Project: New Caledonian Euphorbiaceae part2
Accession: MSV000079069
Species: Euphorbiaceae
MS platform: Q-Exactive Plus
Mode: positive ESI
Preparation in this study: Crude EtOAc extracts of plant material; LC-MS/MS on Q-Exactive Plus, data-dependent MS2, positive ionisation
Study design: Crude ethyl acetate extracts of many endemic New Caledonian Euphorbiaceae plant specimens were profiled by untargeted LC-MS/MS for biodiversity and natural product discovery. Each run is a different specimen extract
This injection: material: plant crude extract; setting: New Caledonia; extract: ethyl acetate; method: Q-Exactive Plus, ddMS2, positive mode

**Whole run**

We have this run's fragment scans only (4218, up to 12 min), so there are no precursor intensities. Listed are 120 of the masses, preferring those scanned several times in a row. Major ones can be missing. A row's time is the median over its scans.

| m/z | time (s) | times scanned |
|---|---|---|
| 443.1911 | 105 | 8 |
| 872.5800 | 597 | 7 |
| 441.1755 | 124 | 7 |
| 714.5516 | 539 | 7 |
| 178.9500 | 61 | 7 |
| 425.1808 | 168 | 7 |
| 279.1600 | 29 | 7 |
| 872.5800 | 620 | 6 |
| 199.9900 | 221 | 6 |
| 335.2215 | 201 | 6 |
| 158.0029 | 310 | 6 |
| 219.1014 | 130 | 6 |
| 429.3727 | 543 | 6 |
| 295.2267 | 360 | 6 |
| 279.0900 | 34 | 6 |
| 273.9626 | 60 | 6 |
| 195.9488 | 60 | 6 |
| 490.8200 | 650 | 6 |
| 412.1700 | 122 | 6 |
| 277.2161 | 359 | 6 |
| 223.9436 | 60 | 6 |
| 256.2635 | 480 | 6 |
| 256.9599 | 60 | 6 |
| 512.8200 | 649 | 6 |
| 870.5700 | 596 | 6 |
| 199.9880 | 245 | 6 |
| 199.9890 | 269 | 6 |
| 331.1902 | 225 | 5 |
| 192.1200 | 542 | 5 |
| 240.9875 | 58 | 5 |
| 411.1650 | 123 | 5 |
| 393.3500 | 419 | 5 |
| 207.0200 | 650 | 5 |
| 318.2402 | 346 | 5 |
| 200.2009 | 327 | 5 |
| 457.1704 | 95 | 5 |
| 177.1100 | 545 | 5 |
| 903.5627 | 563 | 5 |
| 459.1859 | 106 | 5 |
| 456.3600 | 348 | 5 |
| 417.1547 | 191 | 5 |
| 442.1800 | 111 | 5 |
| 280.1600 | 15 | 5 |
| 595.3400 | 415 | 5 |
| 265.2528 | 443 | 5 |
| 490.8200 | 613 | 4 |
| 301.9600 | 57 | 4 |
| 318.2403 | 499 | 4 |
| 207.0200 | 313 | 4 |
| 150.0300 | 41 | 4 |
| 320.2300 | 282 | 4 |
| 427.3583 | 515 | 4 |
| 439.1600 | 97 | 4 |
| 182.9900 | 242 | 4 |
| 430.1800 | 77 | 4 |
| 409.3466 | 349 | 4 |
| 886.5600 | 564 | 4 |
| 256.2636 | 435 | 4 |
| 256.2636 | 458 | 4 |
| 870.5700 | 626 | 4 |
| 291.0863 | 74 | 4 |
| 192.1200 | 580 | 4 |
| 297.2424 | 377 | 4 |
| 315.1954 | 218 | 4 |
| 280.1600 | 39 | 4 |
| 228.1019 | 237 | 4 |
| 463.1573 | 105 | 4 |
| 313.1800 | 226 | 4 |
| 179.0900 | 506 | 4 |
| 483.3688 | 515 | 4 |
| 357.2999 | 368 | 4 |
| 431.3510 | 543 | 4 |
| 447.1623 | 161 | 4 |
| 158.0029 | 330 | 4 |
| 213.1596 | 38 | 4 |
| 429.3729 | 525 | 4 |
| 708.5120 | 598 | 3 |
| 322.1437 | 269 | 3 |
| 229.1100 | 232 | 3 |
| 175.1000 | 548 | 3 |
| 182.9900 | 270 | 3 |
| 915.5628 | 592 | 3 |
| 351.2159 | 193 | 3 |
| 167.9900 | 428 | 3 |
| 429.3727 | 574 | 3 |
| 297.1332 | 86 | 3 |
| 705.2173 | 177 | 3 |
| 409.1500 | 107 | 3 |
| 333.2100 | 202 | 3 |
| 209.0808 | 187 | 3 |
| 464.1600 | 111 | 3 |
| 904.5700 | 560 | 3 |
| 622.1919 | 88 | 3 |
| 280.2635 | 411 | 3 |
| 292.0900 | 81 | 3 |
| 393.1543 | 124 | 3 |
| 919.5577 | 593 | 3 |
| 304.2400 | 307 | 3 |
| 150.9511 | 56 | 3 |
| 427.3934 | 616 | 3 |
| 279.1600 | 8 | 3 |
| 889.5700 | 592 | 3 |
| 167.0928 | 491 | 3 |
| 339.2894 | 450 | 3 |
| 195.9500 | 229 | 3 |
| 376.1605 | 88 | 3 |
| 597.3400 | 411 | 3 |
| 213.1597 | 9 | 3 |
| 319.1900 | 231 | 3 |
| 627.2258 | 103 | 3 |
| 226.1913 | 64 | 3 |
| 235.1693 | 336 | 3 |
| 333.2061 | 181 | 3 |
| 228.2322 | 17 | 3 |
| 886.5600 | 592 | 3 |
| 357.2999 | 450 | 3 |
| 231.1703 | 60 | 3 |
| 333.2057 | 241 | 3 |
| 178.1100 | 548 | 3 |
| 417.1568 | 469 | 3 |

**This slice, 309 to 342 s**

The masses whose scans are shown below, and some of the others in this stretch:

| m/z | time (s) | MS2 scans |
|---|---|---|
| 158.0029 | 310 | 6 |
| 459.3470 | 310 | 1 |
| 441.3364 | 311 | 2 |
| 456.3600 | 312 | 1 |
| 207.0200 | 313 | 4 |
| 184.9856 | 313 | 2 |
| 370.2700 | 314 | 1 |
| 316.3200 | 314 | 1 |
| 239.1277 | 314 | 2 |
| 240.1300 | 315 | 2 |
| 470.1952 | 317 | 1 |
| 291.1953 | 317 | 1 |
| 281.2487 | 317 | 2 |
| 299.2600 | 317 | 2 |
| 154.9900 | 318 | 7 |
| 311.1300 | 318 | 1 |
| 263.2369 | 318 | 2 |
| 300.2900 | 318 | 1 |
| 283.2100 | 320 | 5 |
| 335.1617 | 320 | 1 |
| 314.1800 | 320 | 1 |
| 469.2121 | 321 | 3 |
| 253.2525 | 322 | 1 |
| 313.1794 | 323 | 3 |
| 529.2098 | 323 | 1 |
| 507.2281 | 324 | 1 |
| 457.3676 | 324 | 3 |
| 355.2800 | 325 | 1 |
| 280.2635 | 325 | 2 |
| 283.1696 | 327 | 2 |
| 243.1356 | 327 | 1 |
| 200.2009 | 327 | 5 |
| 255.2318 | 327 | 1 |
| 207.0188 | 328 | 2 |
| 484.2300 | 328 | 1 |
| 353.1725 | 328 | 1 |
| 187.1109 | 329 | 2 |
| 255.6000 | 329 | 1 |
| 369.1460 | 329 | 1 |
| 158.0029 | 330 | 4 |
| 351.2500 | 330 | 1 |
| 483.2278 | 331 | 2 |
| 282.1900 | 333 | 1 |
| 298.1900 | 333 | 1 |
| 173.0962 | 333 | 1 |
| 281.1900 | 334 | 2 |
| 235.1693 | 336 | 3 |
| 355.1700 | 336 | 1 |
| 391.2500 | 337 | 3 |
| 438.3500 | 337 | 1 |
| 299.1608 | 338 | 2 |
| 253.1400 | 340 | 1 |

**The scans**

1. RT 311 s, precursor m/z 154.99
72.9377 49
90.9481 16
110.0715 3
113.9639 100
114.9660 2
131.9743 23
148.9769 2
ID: Likely inorganic or metal-containing ion.

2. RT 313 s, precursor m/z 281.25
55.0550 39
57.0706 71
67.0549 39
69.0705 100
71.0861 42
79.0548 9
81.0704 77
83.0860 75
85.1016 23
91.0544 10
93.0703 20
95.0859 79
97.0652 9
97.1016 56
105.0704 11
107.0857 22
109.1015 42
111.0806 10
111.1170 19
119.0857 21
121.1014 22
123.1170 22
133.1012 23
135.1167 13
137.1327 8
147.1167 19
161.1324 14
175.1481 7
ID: Small ions: 81.0704 C6H9+, 79.0548 C6H7+, 71.0861 C5H11+.

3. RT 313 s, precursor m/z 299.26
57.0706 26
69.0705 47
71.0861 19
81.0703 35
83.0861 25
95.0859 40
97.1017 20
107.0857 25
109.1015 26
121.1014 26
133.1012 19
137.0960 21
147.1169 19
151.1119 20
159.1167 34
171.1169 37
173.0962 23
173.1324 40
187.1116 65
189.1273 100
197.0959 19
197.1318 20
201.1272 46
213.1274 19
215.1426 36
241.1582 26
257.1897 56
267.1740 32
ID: Small ions: 109.1015 C8H13+, 97.1017 C7H13+, 95.0859 C7H11+, 83.0861 C6H11+, 81.0703 C6H9+, 71.0861 C5H11+.

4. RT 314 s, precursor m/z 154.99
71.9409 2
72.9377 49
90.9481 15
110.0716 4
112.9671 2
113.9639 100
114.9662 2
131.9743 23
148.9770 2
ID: Likely inorganic or metal-containing ion.

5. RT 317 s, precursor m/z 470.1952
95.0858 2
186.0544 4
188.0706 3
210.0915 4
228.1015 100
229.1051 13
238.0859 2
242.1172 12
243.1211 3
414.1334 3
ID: Unknown.

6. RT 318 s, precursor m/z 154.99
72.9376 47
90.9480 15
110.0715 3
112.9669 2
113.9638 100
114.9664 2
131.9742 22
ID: Likely inorganic or metal-containing ion.

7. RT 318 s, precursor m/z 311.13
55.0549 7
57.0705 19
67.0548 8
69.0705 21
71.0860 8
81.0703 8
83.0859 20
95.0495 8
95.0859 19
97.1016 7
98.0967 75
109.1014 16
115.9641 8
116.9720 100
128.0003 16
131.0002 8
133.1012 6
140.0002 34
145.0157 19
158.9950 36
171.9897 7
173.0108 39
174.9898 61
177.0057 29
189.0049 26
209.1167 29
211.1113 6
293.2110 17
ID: Small ions: 133.1012 C10H13+, 109.1014 C8H13+, 98.0967 C6H12N+, 97.1016 C7H13+, 95.0859 C7H11+, 95.0495 C6H7O+, 83.0859 C6H11+, 81.0703 C6H9+, 71.0860 C5H11+, 67.0548 C5H7+.

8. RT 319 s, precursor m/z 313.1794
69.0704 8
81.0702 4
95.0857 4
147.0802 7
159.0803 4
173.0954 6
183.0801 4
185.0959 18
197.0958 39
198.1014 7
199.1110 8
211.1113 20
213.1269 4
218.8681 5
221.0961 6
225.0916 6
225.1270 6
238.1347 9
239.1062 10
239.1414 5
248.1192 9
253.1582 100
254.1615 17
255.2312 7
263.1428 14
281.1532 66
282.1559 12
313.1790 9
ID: Small ions: 69.0704 C5H9+.

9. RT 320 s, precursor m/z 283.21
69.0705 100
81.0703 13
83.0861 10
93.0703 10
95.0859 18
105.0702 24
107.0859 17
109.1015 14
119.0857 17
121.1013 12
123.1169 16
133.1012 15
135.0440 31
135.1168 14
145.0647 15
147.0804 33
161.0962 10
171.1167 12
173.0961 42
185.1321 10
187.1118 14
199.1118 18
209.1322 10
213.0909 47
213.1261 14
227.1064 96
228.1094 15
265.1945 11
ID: Small ions: 135.1168 C10H15+, 123.1169 C9H15+, 121.1013 C9H13+, 109.1015 C8H13+, 107.0859 C8H11+, 95.0859 C7H11+, 93.0703 C7H9+, 83.0861 C6H11+, 81.0703 C6H9+, 69.0705 C5H9+.

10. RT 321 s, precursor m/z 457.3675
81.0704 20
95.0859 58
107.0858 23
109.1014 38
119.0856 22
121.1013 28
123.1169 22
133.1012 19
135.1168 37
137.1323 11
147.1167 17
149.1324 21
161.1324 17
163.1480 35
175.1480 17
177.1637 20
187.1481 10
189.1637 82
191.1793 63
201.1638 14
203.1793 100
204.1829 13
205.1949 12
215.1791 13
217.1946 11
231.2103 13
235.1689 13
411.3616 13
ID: Tentative: Ursolic acid (C30H48O3, [M+H]+), CC1CCC2(C(=O)O)CCC3(C)C(=CCC4C5(C)CCC(O)C(C)(C)C5CCC43C)C2C1C, or a close isomer. The isomer Oleanolic acid (CC1(C)CCC2(C(=O)O)CCC3(C)C(=CCC4C5(C)CCC(O)C(C)(C)C5CCC43C)C2C1) fits about as well.
Fragment ions: 231.2103 C17H27+ | 217.1946 C16H25+ | 205.1949 C15H25+ | 203.1793 C15H23+ | 201.1638 C15H21+ | 191.1793 C14H23+ | 189.1637 C14H21+ | 187.1481 C14H19+ | 177.1637 C13H21+ | 175.1480 C13H19+ | 163.1480 C12H19+ | 161.1324 C12H17+ | 149.1324 C11H17+ | 147.1167 C11H15+ | 135.1168 C10H15+ | 133.1012 C10H13+ | 123.1169 C9H15+ | 121.1013 C9H13+ | 119.0856 C9H11+ | 109.1014 C8H13+ | 107.0858 C8H11+ | 95.0859 C7H11+ | 81.0704 C6H9+

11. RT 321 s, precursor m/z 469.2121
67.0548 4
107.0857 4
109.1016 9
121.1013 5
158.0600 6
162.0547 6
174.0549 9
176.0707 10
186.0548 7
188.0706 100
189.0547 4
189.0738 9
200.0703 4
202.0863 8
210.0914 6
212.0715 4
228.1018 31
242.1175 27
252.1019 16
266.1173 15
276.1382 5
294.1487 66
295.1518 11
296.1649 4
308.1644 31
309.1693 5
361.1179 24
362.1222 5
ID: Small ions: 158.0600 C10H8NO+, 121.1013 C9H13+, 109.1016 C8H13+.

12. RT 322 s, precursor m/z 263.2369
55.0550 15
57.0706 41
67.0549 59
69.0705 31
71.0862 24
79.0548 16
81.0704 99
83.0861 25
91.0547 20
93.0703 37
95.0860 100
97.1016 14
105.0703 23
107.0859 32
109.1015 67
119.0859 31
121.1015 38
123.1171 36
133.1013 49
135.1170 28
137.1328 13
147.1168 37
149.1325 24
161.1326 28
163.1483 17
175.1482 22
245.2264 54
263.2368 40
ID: [M+H]+ of 2,4,6-Tri-tert-butylphenol (C18H30O); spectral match. c1c(C(C)(C)C)cc(C(C)(C)C)c(O)c1C(C)(C)C No standard was run, so an isomer is possible.
Fragment ions: 263.2368 precursor | 245.2264 C18H29+ (loss of H2O) | 175.1482 C13H19+ (loss of C5H12O) | 163.1483 C12H19+ | 161.1326 C12H17+ | 149.1325 C11H17+ | 147.1168 C11H15+ | 135.1170 C10H15+ | 133.1013 C10H13+ | 123.1171 C9H15+ | 121.1015 C9H13+ | 119.0859 C9H11+ | 109.1015 C8H13+ | 107.0859 C8H11+ | 105.0703 C8H9+ | 95.0860 C7H11+ | 93.0703 C7H9+ | 91.0547 C7H7+ | 83.0861 C6H11+ | 81.0704 C6H9+ | 79.0548 C6H7+ | 69.0705 C5H9+ | 67.0549 C5H7+ | 57.0706 C4H9+ | 55.0550 C4H7+

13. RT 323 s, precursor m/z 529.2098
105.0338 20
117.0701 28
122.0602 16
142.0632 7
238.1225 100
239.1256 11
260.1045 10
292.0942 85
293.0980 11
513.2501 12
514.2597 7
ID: [M+Na]+ of C32H30N2O4. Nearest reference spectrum Asperphenamate, O=C(NC(COC(=O)C(Cc1ccccc1)NC(=O)c1ccccc1)Cc1ccccc1)c1ccccc1; the fit is partial, so an isomer is as likely.
Fragment ions: 292.0942 C16H15NNaO3+ | 260.1045 C16H15NNaO+ | 238.1225 C16H16NO+ | 122.0602 C7H8NO+ | 117.0701 C9H9+ | 105.0338 C7H5O+

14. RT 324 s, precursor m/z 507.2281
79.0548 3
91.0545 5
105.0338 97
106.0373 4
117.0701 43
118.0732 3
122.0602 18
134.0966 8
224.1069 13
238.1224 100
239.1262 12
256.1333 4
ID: Appears at about the same time as scan 13, and together they fit one molecule, C32H30N2O4, as [M+Na]+ there and [M+H]+ here. C32H30N2O4, seen as [M+H]+. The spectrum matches Asperphenamate, c1(CC(COC(=O)C(Cc2ccccc2)NC(=O)c2ccccc2)NC(=O)c2ccccc2)ccccc1 (MSI level 2).
Fragment ions: 238.1224 C16H16NO+ | 224.1069 C15H14NO+ | 134.0966 C9H12N+ | 122.0602 C7H8NO+ | 117.0701 C9H9+ | 105.0338 C7H5O+ benzoyl

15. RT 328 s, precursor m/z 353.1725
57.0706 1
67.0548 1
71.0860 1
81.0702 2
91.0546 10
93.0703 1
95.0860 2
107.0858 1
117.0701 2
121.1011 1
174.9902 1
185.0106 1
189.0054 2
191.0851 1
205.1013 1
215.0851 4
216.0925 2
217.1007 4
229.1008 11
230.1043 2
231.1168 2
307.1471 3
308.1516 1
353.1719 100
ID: Small ions: 121.1011 C9H13+, 117.0701 C9H9+, 107.0858 C8H11+, 95.0860 C7H11+, 91.0546 C7H7+, 81.0702 C6H9+, 71.0860 C5H11+, 67.0548 C5H7+.

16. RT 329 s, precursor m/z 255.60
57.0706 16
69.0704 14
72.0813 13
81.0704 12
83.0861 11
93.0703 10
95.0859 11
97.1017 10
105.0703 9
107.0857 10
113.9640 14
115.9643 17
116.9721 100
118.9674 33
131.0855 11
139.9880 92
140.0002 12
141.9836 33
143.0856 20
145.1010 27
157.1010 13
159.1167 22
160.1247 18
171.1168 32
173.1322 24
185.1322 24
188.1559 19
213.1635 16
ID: No confident match or formula.

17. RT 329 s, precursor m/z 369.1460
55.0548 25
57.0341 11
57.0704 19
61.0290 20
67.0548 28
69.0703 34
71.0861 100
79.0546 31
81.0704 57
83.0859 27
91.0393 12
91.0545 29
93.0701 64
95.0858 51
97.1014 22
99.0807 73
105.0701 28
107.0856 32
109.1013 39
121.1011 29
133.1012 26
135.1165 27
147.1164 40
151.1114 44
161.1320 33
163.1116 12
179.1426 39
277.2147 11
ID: Small ions: 163.1116 C11H15O+, 133.1012 C10H13+, 121.1011 C9H13+, 109.1013 C8H13+, 107.0856 C8H11+, 105.0701 C8H9+, 99.0807 C6H11O+, 97.1014 C7H13+, 95.0858 C7H11+, 93.0701 C7H9+, 91.0545 C7H7+, 91.0393 C3H7O3+, 83.0859 C6H11+, 81.0704 C6H9+, 79.0546 C6H7+, 71.0861 C5H11+, 69.0703 C5H9+, 67.0548 C5H7+, 61.0290 C2H5O2+, 57.0704 C4H9+, 57.0341 C3H5O+, 55.0548 C4H7+.

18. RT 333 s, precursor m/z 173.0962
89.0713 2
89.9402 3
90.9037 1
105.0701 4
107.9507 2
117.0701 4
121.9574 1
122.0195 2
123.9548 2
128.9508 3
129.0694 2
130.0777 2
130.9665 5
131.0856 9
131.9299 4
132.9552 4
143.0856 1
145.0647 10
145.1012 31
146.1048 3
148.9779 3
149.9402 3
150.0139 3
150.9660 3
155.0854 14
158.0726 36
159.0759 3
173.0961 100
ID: Small ions: 155.0854 C12H11+, 145.1012 C11H13+, 145.0647 C10H9O+, 131.0856 C10H11+, 117.0701 C9H9+, 105.0701 C8H9+.

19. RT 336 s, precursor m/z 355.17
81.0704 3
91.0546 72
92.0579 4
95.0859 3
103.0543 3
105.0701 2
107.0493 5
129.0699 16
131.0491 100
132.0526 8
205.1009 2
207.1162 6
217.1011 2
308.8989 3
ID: Small ions: 131.0491 C9H7O+, 129.0699 C10H9+, 107.0493 C7H7O+, 91.0546 C7H7+.

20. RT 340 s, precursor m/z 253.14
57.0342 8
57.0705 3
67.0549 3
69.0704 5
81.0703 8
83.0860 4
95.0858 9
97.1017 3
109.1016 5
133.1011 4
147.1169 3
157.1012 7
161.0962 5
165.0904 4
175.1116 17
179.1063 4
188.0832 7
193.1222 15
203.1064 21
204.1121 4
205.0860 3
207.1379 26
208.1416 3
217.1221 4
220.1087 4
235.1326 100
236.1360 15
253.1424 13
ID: Small ions: 95.0858 C7H11+, 81.0703 C6H9+, 69.0704 C5H9+.

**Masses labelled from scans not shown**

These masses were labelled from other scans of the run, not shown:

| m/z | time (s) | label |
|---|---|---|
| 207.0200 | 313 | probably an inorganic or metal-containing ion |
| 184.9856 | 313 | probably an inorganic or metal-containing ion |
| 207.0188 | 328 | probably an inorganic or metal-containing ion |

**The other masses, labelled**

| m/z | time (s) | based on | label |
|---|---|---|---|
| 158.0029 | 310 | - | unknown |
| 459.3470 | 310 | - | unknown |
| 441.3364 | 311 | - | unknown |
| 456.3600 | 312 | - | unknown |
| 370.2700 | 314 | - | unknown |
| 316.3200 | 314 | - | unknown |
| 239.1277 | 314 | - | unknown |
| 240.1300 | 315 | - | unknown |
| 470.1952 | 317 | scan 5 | unknown |
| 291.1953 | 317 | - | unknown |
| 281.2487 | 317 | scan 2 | unknown |
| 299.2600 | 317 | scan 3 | unknown |
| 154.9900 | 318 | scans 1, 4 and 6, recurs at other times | probably an inorganic or metal-containing ion (perhaps background, or a peak's tail) |
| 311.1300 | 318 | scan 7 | unknown |
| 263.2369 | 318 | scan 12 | putatively 2,4,6-Tri-tert-butylphenol, C18H30O [M+H]+, usually a lab contaminant |
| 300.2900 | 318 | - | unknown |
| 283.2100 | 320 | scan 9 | unknown |
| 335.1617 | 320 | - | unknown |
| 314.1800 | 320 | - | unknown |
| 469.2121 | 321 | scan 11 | unknown |
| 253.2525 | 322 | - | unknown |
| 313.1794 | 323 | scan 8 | unknown |
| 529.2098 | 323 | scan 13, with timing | probably [M+Na]+ of the molecule that gives 507.2281 (putatively Asperphenamate) |
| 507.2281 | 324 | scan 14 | putatively Asperphenamate, C32H30N2O4 [M+H]+ |
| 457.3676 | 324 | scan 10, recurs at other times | tentatively Ursolic acid or an isomer, C30H48O3 [M+H]+ (perhaps background, or a peak's tail) |
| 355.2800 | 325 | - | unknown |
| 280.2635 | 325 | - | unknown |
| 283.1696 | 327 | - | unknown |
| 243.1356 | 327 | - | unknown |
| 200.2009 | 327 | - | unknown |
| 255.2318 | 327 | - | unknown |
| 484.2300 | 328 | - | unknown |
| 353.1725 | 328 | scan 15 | unknown |
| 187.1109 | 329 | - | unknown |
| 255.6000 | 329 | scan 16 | unknown |
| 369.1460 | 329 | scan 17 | unknown |
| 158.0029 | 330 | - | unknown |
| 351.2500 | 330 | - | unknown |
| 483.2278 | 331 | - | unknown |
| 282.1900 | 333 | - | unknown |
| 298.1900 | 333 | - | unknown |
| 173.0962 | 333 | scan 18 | unknown |
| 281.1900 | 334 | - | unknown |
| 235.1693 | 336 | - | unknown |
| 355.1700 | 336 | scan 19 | unknown |
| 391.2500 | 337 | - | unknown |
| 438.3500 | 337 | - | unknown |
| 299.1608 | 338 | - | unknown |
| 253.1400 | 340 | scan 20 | unknown |

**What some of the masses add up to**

- At 324 s, 2 masses probably come from one molecule, putatively Asperphenamate (C32H30N2O4): 507.2281 [M+H]+ and 529.2098 [M+Na]+.